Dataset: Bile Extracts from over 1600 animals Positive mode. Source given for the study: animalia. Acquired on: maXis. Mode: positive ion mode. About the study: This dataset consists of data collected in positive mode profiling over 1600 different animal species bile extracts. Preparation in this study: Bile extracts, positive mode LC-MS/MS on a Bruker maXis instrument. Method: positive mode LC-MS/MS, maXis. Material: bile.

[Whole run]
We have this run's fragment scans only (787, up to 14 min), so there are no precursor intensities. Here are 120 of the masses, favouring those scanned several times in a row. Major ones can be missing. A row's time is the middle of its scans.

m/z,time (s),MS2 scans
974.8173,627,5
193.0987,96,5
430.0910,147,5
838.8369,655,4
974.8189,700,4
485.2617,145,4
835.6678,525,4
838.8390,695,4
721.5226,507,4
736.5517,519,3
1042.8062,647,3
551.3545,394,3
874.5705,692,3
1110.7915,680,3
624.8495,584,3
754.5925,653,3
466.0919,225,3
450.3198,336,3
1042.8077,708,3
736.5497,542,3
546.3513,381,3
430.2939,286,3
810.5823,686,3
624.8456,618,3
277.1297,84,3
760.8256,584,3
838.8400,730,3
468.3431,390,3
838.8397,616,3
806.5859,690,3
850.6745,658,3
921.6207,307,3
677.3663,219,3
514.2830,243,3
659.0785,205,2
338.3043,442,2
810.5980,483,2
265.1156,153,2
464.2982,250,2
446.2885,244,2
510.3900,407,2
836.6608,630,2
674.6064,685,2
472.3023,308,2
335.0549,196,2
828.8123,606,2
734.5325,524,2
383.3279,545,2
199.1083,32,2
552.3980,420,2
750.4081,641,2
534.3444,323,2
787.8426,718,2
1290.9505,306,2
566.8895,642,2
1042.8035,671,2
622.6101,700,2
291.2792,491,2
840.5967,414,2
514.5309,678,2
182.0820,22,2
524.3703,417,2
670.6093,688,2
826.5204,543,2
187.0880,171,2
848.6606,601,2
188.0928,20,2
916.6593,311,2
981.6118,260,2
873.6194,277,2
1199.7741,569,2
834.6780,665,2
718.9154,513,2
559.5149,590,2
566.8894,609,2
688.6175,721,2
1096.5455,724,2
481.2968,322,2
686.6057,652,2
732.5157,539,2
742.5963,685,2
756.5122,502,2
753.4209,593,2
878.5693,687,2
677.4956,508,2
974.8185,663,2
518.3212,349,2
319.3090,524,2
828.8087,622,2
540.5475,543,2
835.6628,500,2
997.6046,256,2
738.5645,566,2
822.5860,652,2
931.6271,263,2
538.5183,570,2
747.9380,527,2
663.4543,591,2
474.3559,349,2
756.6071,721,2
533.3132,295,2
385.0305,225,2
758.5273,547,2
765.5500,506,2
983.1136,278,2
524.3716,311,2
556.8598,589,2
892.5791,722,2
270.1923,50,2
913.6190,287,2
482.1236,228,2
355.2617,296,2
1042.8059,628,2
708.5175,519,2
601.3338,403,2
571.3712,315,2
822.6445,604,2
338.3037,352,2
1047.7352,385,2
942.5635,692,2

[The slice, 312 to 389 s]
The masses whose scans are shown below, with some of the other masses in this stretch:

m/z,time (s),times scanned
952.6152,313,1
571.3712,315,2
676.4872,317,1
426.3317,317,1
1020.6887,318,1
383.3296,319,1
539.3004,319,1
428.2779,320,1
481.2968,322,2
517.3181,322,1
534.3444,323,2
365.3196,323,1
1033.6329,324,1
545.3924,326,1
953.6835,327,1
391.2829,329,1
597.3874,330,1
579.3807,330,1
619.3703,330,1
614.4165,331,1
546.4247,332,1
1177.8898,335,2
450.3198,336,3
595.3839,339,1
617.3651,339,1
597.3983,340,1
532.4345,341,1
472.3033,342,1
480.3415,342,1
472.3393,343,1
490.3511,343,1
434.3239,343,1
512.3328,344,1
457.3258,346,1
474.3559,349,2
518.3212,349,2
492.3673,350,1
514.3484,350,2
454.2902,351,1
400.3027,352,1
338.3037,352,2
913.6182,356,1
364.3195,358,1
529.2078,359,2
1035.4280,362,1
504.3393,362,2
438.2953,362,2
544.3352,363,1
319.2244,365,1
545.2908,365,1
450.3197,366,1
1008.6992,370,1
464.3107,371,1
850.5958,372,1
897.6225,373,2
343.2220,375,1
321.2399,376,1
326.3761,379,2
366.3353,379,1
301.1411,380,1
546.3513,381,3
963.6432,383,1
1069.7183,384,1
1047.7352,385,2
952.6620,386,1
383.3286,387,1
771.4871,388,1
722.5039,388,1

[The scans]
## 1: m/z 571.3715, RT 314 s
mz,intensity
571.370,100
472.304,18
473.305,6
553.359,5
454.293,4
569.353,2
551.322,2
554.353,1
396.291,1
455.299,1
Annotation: Likely formula C31H52N2O6 ([M+Na]+, ion C31H52N2NaO6+). Estimated probability 0.90.
Structure candidates for C31H52N2O6 [M+Na]+, most likely first: 13% CC(C)C(NC(=O)CNC(=O)CCC(C)C1CCC2C3CCC4CC(O)CCC4(C)C3CC(O)C12C)C(=O)O (in silico); 5% CC(C)C(NC(=O)CNC(=O)CCC(C)C1CCC2C3C(O)CC4CC(O)CCC4(C)C3CCC12C)C(=O)O (in silico); 3% CC(C)C(NC(=O)CNC(=O)CCC(C)C1CCC2C3CC(O)C4CC(O)CCC4(C)C3CCC12C)C(=O)O (in silico); 79% other
Peak assignments: 571.370: precursor; 553.359: C31H50N2NaO5+

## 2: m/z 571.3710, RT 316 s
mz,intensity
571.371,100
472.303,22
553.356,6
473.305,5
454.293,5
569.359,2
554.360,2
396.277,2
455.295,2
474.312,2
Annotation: Likely formula C31H52N2O6 ([M+Na]+, ion C31H52N2NaO6+). Estimated probability 0.89. Class: Steroids and steroid derivatives.
Structure candidates for C31H52N2O6 [M+Na]+, most likely first: 13% CC(C)C(NC(=O)CNC(=O)CCC(C)C1CCC2C3CCC4CC(O)CCC4(C)C3CC(O)C12C)C(=O)O (in silico); 5% CC(C)C(NC(=O)CNC(=O)CCC(C)C1CCC2C3C(O)CC4CC(O)CCC4(C)C3CCC12C)C(=O)O (in silico); 3% CC(C)C(NC(=O)CNC(=O)CCC(C)C1CCC2C3CC(O)C4CC(O)CCC4(C)C3CCC12C)C(=O)O (in silico); 79% other
Peak assignments: 571.371: precursor; 553.356: C31H50N2NaO5+

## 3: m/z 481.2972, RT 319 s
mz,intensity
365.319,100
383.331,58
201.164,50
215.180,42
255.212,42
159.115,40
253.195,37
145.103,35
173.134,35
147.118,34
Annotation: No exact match. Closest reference: CARP toxin, CC(CCCC(CO)COS(=O)(=O)O)C1CCC2C3C(O)CC4CC(O)CCC4(C)C3CC(O)C12C ([M+H-H2O]+ 515.3037), shifted by -34.0055 (-H2O2). Ion formula C27H45O5S+. Treat the relationship as a lead only.
Peak assignments: 383.331: C27H43O+; 253.195: C19H25+; 215.180: C16H23+; 201.164: C15H21+; 173.134: C13H17+; 159.115: C12H15+; 147.118: C11H15+; 145.103: C8H17S+

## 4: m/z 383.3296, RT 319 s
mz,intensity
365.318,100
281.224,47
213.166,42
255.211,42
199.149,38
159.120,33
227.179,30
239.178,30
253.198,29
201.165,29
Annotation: Composition C27H43O+; not identified further. Possibly formed in the source. Estimated probability 1.00.
Peak assignments: 365.318: C27H41+; 281.224: C21H29+; 255.211: C19H27+; 253.198: C19H25+; 239.178: C18H23+; 227.179: C17H23+; 213.166: C16H21+; 201.165: C15H21+; 199.149: C15H19+

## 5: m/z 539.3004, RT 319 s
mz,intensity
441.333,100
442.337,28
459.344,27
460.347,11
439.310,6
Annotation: Level 3: related to the [M+Na]+ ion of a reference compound, CC(CCC(CCO)OS(=O)(=O)O)C1CCC2C3C(O)CC4CC(O)CCC4(C)C3CC(O)C12C, with +CH2 -O (-1.9793 Da). That gives C27H48O7S ([M+Na]+). Treat the relationship as a lead only.
Peak assignments: 459.344: C27H48NaO4+; 441.333: C27H46NaO3+

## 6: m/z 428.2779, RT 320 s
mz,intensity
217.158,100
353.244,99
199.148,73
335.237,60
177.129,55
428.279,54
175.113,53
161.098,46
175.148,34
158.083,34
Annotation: Composition C26H38NO4+; not identified further. Estimated probability 0.94.
Structure candidates, most likely first: 9% CC(CCC(=O)NCC(=O)O)C1CCC2C3C=CC4=CC(=O)CCC4(C)C3CCC12C as [M+H]+ (in silico); 3% CC(CCC(=O)NCC(=O)O)C1CCC2C3C(O)C(O)C4CC(=O)CCC4(C)C3CCC12C as [M+H-2H2O]+ (in silico); 88% other
Peak assignments: 428.279: precursor; 353.244: C24H33O2+; 335.237: C24H31O+; 217.158: C15H21O+; 199.148: C15H19+; 177.129: C12H17O+; 175.148: C13H19+; 175.113: C12H15O+; 161.098: C11H13O+; 158.083: C7H12NO3+

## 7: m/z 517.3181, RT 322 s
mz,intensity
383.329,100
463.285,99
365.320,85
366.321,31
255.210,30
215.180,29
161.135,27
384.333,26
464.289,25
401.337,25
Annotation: Comes out with scan 5, and together they fit one molecule, C27H48O7S, as [M+Na]+ there and [M+H]+ here. The ion is then C27H49O7S+.
Peak assignments: 463.285: C27H43O4S+; 365.320: C24H45S+; 255.210: C19H27+; 215.180: C16H23+; 161.135: C9H21S+

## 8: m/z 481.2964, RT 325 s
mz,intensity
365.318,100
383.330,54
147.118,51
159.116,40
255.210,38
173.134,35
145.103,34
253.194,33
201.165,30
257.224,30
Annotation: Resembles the [M+H-H2O]+ spectrum of CARP toxin (CC(CCCC(CO)COS(=O)(=O)O)C1CCC2C3C(O)CC4CC(O)CCC4(C)C3CC(O)C12C, m/z 515.3037); the precursor differs by -H2O2. That gives C27H45O5S+. The formula is firmer than the structure.
Peak assignments: 383.330: C27H43O+; 257.224: C19H29+; 255.210: C19H27+; 253.194: C19H25+; 173.134: C13H17+; 159.116: C12H15+; 147.118: C11H15+; 145.103: C11H13+

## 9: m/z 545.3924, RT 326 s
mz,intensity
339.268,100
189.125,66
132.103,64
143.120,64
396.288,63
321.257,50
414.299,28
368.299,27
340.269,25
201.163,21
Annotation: Best ion formula, uncertain: C32H53N2O5+. Another ion of the same compound would help confirm this. Estimated probability 0.70.
Peak assignments: 414.299: C26H40NO3+; 396.288: C26H38NO2+; 368.299: C25H38NO+; 201.163: C15H21+; 189.125: C8H17N2O3+; 143.120: C7H15N2O+; 132.103: C6H14NO2+

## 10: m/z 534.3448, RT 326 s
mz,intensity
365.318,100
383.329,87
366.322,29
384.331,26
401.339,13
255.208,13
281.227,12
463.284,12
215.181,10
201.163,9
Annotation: Comes out with scan 5, and together they fit one molecule, C27H48O7S, as [M+Na]+ there and [M+NH4]+ here. The ion is then C27H52NO7S+.

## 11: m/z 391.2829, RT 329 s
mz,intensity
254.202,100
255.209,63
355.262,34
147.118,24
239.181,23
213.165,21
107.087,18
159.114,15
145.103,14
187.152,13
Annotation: Composition C24H39O4+; not identified further. Estimated probability 1.00. Class: Steroids and steroid derivatives.
Peak assignments: 355.262: C24H35O2+; 255.209: C19H27+; 213.165: C16H21+; 147.118: C11H15+; 145.103: C11H13+; 107.087: C8H11+

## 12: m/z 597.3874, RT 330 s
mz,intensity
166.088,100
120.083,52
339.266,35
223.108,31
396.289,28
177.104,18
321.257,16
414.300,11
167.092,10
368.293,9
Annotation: Likely formula C35H52N2O6 ([M+H]+, ion C35H53N2O6+). Estimated probability 0.98.
Structure candidates for C35H52N2O6 [M+H]+, most likely first: 16% CC(CCC(=O)NCC(=O)NC(Cc1ccccc1)C(=O)O)C1CCC2C3CCC4CC(O)CCC4(C)C3CC(O)C12C (in silico); 4% CC(CCC(=O)NCC(=O)NC(Cc1ccccc1)C(=O)O)C1CCC2C3C(O)CC4CC(O)CCC4(C)C3CCC12C (in silico); 80% other
Peak assignments: 414.300: C26H40NO3+; 396.289: C26H38NO2+; 368.293: C25H38NO+; 223.108: C11H15N2O3+; 177.104: C10H13N2O+; 166.088: C9H12NO2+

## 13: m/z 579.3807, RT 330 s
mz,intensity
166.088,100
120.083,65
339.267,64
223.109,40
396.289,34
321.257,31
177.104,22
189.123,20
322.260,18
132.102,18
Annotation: Best ion formula, uncertain: C35H51N2O5+. A better scan would help confirm this. Estimated probability 0.72.
Peak assignments: 396.289: C26H38NO2+; 322.260: C16H36NO5+; 223.109: C11H15N2O3+; 189.123: C8H17N2O3+; 177.104: C10H13N2O+; 166.088: C9H12NO2+; 132.102: C6H14NO2+

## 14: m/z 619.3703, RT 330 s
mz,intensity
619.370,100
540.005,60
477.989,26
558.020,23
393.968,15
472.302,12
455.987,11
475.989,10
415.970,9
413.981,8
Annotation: Comes out with scan 12, and together they fit one molecule, C35H52N2O6, as [M+H]+ there and [M+Na]+ here. Going by this scan only: Best ion formula, uncertain: C33H54NaO9+. The selected precursor is its M+2 isotope peak.

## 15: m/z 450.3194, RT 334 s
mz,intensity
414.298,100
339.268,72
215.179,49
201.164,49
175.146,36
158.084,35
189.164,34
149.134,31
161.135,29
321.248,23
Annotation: C26H43NO5, [M+H]+: Glycoursodeoxycholic acid or an isomer (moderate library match). CC(CCC(=O)NCC(=O)O)C1CCC2C3C(O)CC4CC(O)CCC4(C)C3CCC12C Ambiguous: glycodeoxycholic acid (CC(CCC(=O)NCC(=O)O)C1CCC2C3CCC4CC(O)CCC4(C)C3CC(O)C12C) fits too.
Peak assignments: 414.298: C26H40NO3+; 339.268: C24H35O+; 215.179: C16H23+; 201.164: C15H21+; 189.164: C14H21+; 175.146: C13H19+; 161.135: C12H17+; 149.134: C11H17+

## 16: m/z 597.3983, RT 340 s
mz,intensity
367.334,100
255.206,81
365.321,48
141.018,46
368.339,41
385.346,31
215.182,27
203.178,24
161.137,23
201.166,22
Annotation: Likely formula C33H56O9 ([M+H]+, ion C33H57O9+). Estimated probability 0.93.
Peak assignments: 385.346: C27H45O+; 367.334: C27H43+; 215.182: C16H23+; 203.178: C15H23+; 201.166: C15H21+; 141.018: C6H5O4+

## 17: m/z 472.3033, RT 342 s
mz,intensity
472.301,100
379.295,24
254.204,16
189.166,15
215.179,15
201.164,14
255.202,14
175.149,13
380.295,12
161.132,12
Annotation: [M+Na]+ of C26H43NO5, probably Glycoursodeoxycholic acid, CC(CCC(=O)NCC(=O)O)C1CCC2C3C(O)CC4CC(O)CCC4(C)C3CCC12C. Estimated probability 0.77. Class: Steroids and steroid derivatives. Another ion of the same compound would help confirm this.
Peak assignments: 379.295: C25H40NaO+; 189.166: C14H21+; 175.149: C13H19+; 161.132: C12H17+

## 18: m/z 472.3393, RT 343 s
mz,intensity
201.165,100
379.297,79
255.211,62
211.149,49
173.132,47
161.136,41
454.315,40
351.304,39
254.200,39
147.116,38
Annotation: Best ion formula, uncertain: C29H46NO4+. Estimated probability 0.62.
Peak assignments: 379.297: C27H39O+; 351.304: C26H39+; 255.211: C19H27+; 211.149: C16H19+; 201.165: C15H21+; 173.132: C13H17+; 147.116: C11H15+

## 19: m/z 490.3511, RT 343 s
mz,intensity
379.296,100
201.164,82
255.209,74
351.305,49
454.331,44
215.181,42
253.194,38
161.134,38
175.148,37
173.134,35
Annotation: Best ion formula, uncertain: C29H48NO5+. Estimated probability 0.52.
Peak assignments: 454.331: C29H44NO3+; 379.296: C27H39O+; 351.305: C26H39+; 255.209: C19H27+; 253.194: C19H25+; 215.181: C16H23+; 201.164: C15H21+; 175.148: C13H19+; 173.134: C13H17+; 161.134: C12H17+

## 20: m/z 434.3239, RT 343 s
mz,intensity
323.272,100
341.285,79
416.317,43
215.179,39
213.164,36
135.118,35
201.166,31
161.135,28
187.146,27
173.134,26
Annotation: [M+H]+ of C26H43NO4. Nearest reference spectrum Glycolithocholic acid, CC(CCC(=O)NCC(=O)O)C1CCC2C3CCC4CC(O)CCC4(C)C3CCC12C; the fit is partial, so an isomer is as likely.
Peak assignments: 416.317: C26H42NO3+; 341.285: C24H37O+; 323.272: C24H35+; 215.179: C16H23+; 213.164: C16H21+; 201.166: C15H21+; 187.146: C14H19+; 173.134: C13H17+; 135.118: C10H15+

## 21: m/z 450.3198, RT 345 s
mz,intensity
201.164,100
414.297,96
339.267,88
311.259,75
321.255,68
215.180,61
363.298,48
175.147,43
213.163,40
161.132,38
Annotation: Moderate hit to Glycoursodeoxycholic acid, CC(CCC(=O)NCC(=O)O)C1CCC2C3C(O)CC4CC(O)CCC4(C)C3CCC12C; C26H43NO5 as [M+H]+. The formula is firmer than the structure. Could also be glycodeoxycholic acid (CC(CCC(=O)NCC(=O)O)C1CCC2C3CCC4CC(O)CCC4(C)C3CC(O)C12C).
Peak assignments: 414.297: C26H40NO3+; 339.267: C24H35O+; 321.255: C24H33+; 215.180: C16H23+; 213.163: C16H21+; 201.164: C15H21+; 175.147: C13H19+; 161.132: C12H17+

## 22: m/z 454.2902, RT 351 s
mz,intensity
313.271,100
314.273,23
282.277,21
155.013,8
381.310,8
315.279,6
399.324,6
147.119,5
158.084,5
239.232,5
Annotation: [M+H]+ of LPE 16:0, C21H44NO7P (rule-based lipid annotation).
Peak assignments: 313.271: C19H37O3+; 282.277: C18H36NO+; 147.119: C11H15+

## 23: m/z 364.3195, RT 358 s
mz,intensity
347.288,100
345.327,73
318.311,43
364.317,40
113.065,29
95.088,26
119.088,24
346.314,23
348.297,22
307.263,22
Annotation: Best ion formula, uncertain: C23H42NO2+. Some main peaks are unassigned, so the spectrum may be mixed.

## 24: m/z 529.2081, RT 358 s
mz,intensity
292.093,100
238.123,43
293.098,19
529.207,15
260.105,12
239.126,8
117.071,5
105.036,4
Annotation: Best structure, with high confidence: Asperphenamate, O=C(NC(COC(=O)C(Cc1ccccc1)NC(=O)c1ccccc1)Cc1ccccc1)c1ccccc1 (C32H30N2O4, [M+Na]+). Estimated probability 0.98. Class: Carboxylic acids and derivatives.
Structure candidates for C32H30N2O4 [M+Na]+, most likely first: 98% Asperphenamate, O=C(NC(COC(=O)C(Cc1ccccc1)NC(=O)c1ccccc1)Cc1ccccc1)c1ccccc1; 2% other
Peak assignments: 529.207: precursor; 292.093: C16H15NNaO3+; 117.071: C9H9+

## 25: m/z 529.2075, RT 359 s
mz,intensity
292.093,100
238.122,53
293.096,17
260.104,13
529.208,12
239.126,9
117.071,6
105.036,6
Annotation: Tentative: Asperphenamate (C32H30N2O4, [M+Na]+), O=C(NC(COC(=O)C(Cc1ccccc1)NC(=O)c1ccccc1)Cc1ccccc1)c1ccccc1, or a close isomer.
Peak assignments: 529.208: precursor; 292.093: C16H15NNaO3+; 260.104: C16H15NNaO+; 117.071: C9H9+

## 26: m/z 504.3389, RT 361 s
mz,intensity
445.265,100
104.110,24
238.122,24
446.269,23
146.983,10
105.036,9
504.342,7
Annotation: Composition C24H52NNaO6P+; not identified further. Estimated probability 0.99.
Peak assignments: 504.342: precursor; 445.265: C21H43NaO6P+

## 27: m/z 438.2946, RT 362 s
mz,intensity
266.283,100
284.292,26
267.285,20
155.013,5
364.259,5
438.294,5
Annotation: Tentative: LPE O-16:1 (C21H44NO6P, [M+H]+).
Peak assignments: 438.294: precursor; 364.259: C18H39NO4P+; 284.292: C18H38NO+; 266.283: C18H36N+

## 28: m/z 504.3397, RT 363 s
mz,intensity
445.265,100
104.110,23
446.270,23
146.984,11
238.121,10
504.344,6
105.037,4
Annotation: Composition C24H52NNaO6P+; not identified further. Estimated probability 0.99.
Peak assignments: 504.344: precursor; 445.265: C21H43NaO6P+; 146.984: C4H4O4P+

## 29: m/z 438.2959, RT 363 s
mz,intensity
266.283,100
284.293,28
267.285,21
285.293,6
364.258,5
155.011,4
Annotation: C21H44NO6P, [M+H]+: LPE O-16:1 or an isomer (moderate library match).
Peak assignments: 364.258: C18H39NO4P+; 284.293: C18H38NO+; 266.283: C18H36N+

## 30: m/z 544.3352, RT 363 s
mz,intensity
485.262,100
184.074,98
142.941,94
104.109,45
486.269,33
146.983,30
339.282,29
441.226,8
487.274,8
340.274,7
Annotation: Composition C26H52NNaO7P+; not identified further. Estimated probability 1.00. Class: Glycerophospholipids.
Peak assignments: 485.262: C23H43NaO7P+

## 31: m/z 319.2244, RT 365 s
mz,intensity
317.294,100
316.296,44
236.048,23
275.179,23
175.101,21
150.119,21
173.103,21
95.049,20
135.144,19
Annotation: Best ion formula, uncertain: C20H31O3+. A better scan would help confirm this.

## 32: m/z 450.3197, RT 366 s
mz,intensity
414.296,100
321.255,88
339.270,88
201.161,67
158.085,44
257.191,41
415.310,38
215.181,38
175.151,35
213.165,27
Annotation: C26H43NO5, [M+H]+: Glycoursodeoxycholic acid or an isomer (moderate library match). CC(CCC(=O)NCC(=O)O)C1CCC2C3C(O)CC4CC(O)CCC4(C)C3CCC12C Could also be glycodeoxycholic acid (CC(CCC(=O)NCC(=O)O)C1CCC2C3CCC4CC(O)CCC4(C)C3CC(O)C12C).
Peak assignments: 414.296: C26H40NO3+; 339.270: C24H35O+; 321.255: C24H33+; 257.191: C18H25O+; 215.181: C16H23+; 213.165: C16H21+

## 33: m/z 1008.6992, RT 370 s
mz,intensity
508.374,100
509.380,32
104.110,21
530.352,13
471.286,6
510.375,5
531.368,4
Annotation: A weak lead: LPC 16:0, C24H50NO7P, [2M+NH4]+. Another ion of the same compound would help confirm this. Estimated probability 0.57.

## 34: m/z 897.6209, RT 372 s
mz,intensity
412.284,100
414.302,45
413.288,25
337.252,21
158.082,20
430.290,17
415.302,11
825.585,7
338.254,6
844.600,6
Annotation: Likely formula C52H84N2O10 ([M+H]+, ion C52H85N2O10+). Estimated probability 0.71.
Structure candidates for C52H84N2O10 [M+H]+, most likely first: 13% CC(CCC(=O)NCC(=O)O)C1CCC2C3C(O)CC4CC(OC(=O)CNC(=O)CCC(C)C5CCC6C7C(O)CC8CC(O)CCC8(C)C7CC(O)C56C)CCC4(C)C3CCC12C (in silico); 5% CC(CCC(=O)NCC(=O)OC1CCC2(C)C(C1)CC(O)C1C2CC(O)C2(C)C(C(C)CCC(=O)NCC(=O)O)CCC12)C1CCC2C3CCC4CC(O)CCC4(C)C3CC(O)C12C (in silico); 82% other
Peak assignments: 844.600: C49H82NO10+; 414.302: C26H40NO3+; 412.284: C26H38NO3+; 158.082: C7H12NO3+

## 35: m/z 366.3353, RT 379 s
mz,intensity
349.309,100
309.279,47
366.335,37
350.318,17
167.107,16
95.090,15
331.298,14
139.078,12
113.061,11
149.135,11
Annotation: Composition C23H44NO2+; not identified further. Estimated probability 0.92.
Peak assignments: 366.335: precursor; 349.309: C23H41O2+; 331.298: C23H39O+; 309.279: C20H37O2+; 167.107: C10H15O2+; 113.061: C6H9O2+

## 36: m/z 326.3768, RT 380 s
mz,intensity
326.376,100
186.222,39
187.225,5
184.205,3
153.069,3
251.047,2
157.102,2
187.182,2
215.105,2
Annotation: [M]+ of C22H48N: Didecyl-dimethylammonium, CCCCCCCCCC[N+](C)(C)CCCCCCCCCC, or an isomer much like it. Estimated probability 0.90. Class: Organonitrogen compounds.
Structure candidates for C22H48N [M]+, most likely first: 34% Didecyl-dimethylammonium, CCCCCCCCCC[N+](C)(C)CCCCCCCCCC; 66% other
Peak assignments: 326.376: precursor; 186.222: C12H28N+; 184.205: C12H26N+

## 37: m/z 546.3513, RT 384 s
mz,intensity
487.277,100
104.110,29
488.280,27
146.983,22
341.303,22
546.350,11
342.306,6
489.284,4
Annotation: [M+Na]+ of LPC 18:0, C26H54NO7P; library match, given at the level the spectrum supports. Branching and the place of the chain on the backbone are not determined.
Peak assignments: 546.350: precursor; 487.277: C23H45NaO7P+; 341.303: C21H41O3+

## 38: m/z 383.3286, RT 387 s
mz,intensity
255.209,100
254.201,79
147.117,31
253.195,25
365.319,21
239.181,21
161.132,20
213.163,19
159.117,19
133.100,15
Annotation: Composition C27H43O+; not identified further. Estimated probability 1.00.
Peak assignments: 365.319: C27H41+; 255.209: C19H27+; 253.195: C19H25+; 239.181: C18H23+; 213.163: C16H21+; 161.132: C12H17+; 159.117: C12H15+; 147.117: C11H15+; 133.100: C10H13+

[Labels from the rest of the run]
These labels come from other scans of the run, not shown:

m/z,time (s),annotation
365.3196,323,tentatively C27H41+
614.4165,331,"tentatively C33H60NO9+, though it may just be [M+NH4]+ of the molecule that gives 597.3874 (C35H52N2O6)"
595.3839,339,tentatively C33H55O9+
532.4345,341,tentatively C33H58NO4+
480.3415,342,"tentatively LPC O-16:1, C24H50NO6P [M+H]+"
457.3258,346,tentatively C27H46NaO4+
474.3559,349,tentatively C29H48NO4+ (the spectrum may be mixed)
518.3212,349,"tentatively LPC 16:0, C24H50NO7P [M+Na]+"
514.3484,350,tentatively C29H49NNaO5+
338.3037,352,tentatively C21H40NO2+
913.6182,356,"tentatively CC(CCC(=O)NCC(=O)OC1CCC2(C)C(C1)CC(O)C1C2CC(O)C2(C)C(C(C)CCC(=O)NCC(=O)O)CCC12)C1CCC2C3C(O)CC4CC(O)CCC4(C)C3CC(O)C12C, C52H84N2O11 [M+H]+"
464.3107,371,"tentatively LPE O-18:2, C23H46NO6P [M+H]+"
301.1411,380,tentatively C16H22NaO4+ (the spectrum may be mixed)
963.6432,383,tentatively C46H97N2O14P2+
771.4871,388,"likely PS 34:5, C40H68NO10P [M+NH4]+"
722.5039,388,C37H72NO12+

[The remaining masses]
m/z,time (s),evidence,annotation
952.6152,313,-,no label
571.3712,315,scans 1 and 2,probably C31H52N2O6 [M+Na]+
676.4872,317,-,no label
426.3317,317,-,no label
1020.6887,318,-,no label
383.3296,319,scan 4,C27H43O+
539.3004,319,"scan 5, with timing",probably [M+Na]+ of the molecule that gives 517.3181 (C27H48O7S)
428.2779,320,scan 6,C26H38NO4+
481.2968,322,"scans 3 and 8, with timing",probably [M+H-2H2O]+ of the molecule that gives 517.3181 (C27H48O7S)
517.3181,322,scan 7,probably C27H48O7S [M+H]+
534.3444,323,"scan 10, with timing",probably [M+NH4]+ of the molecule that gives 517.3181 (C27H48O7S)
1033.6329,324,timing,probably [2M+H]+ of the molecule that gives 517.3181 (C27H48O7S)
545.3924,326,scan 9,tentatively C32H53N2O5+
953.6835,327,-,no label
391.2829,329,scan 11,C24H39O4+
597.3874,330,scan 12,probably C35H52N2O6 [M+H]+
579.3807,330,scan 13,tentatively C35H51N2O5+
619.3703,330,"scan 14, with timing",probably [M+Na]+ of the molecule that gives 597.3874 (C35H52N2O6)
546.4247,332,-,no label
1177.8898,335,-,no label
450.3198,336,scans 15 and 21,"tentatively Glycoursodeoxycholic acid or an isomer, C26H43NO5 [M+H]+"
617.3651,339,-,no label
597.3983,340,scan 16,probably C33H56O9 [M+H]+
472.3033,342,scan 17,"likely Glycoursodeoxycholic acid, C26H43NO5 [M+Na]+"
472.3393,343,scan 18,tentatively C29H46NO4+
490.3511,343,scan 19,tentatively C29H48NO5+
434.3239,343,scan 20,"tentatively Glycolithocholic acid or an isomer, C26H43NO4 [M+H]+"
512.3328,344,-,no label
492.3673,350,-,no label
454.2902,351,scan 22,"LPE 16:0, C21H44NO7P [M+H]+"
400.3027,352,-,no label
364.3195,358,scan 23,tentatively C23H42NO2+ (the spectrum may be mixed)
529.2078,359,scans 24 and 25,"Asperphenamate, C32H30N2O4 [M+Na]+"
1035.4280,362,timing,probably [2M+Na]+ of the molecule that gives 529.2078 (Asperphenamate)
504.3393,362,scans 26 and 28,C24H52NNaO6P+
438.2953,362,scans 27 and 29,"tentatively LPE O-16:1 or an isomer, C21H44NO6P [M+H]+"
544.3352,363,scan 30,C26H52NNaO7P+
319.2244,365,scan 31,tentatively C20H31O3+
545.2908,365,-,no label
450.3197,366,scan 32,"tentatively Glycoursodeoxycholic acid or an isomer, C26H43NO5 [M+H]+"
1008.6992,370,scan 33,"tentatively LPC 16:0, C24H50NO7P [2M+NH4]+"
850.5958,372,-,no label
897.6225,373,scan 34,probably C52H84N2O10 [M+H]+
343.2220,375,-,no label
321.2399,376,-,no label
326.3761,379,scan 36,"Didecyl-dimethylammonium or an isomer, C22H48N [M]+, usually a lab contaminant"
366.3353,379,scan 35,C23H44NO2+
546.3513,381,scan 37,"putatively LPC 18:0, C26H54NO7P [M+Na]+"
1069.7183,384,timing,probably [2M+Na]+ of the molecule that gives 546.3513 (putatively LPC 18:0)
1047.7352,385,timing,probably [2M+H]+ of the molecule that gives 546.3513 (putatively LPC 18:0)
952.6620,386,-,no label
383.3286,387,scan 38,C27H43O+

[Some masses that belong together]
- At 322 s, 5 masses probably come from one molecule, C27H48O7S: 517.3181 [M+H]+, 539.3004 [M+Na]+, 534.3444 [M+NH4]+, 481.2968 [M+H-2H2O]+ and 1033.6329 [2M+H]+.
- At 330 s, 2 masses probably come from one molecule, C35H52N2O6: 597.3874 [M+H]+ and 619.3703 [M+Na]+.
- At 359 s, 2 masses probably come from one molecule, Asperphenamate (C32H30N2O4): 529.2078 [M+Na]+ and 1035.4280 [2M+Na]+.
- At 381 s, 3 masses probably come from one molecule, putatively LPC 18:0 (C26H54NO7P): 546.3513 [M+Na]+, 1047.7352 [2M+H]+ and 1069.7183 [2M+Na]+.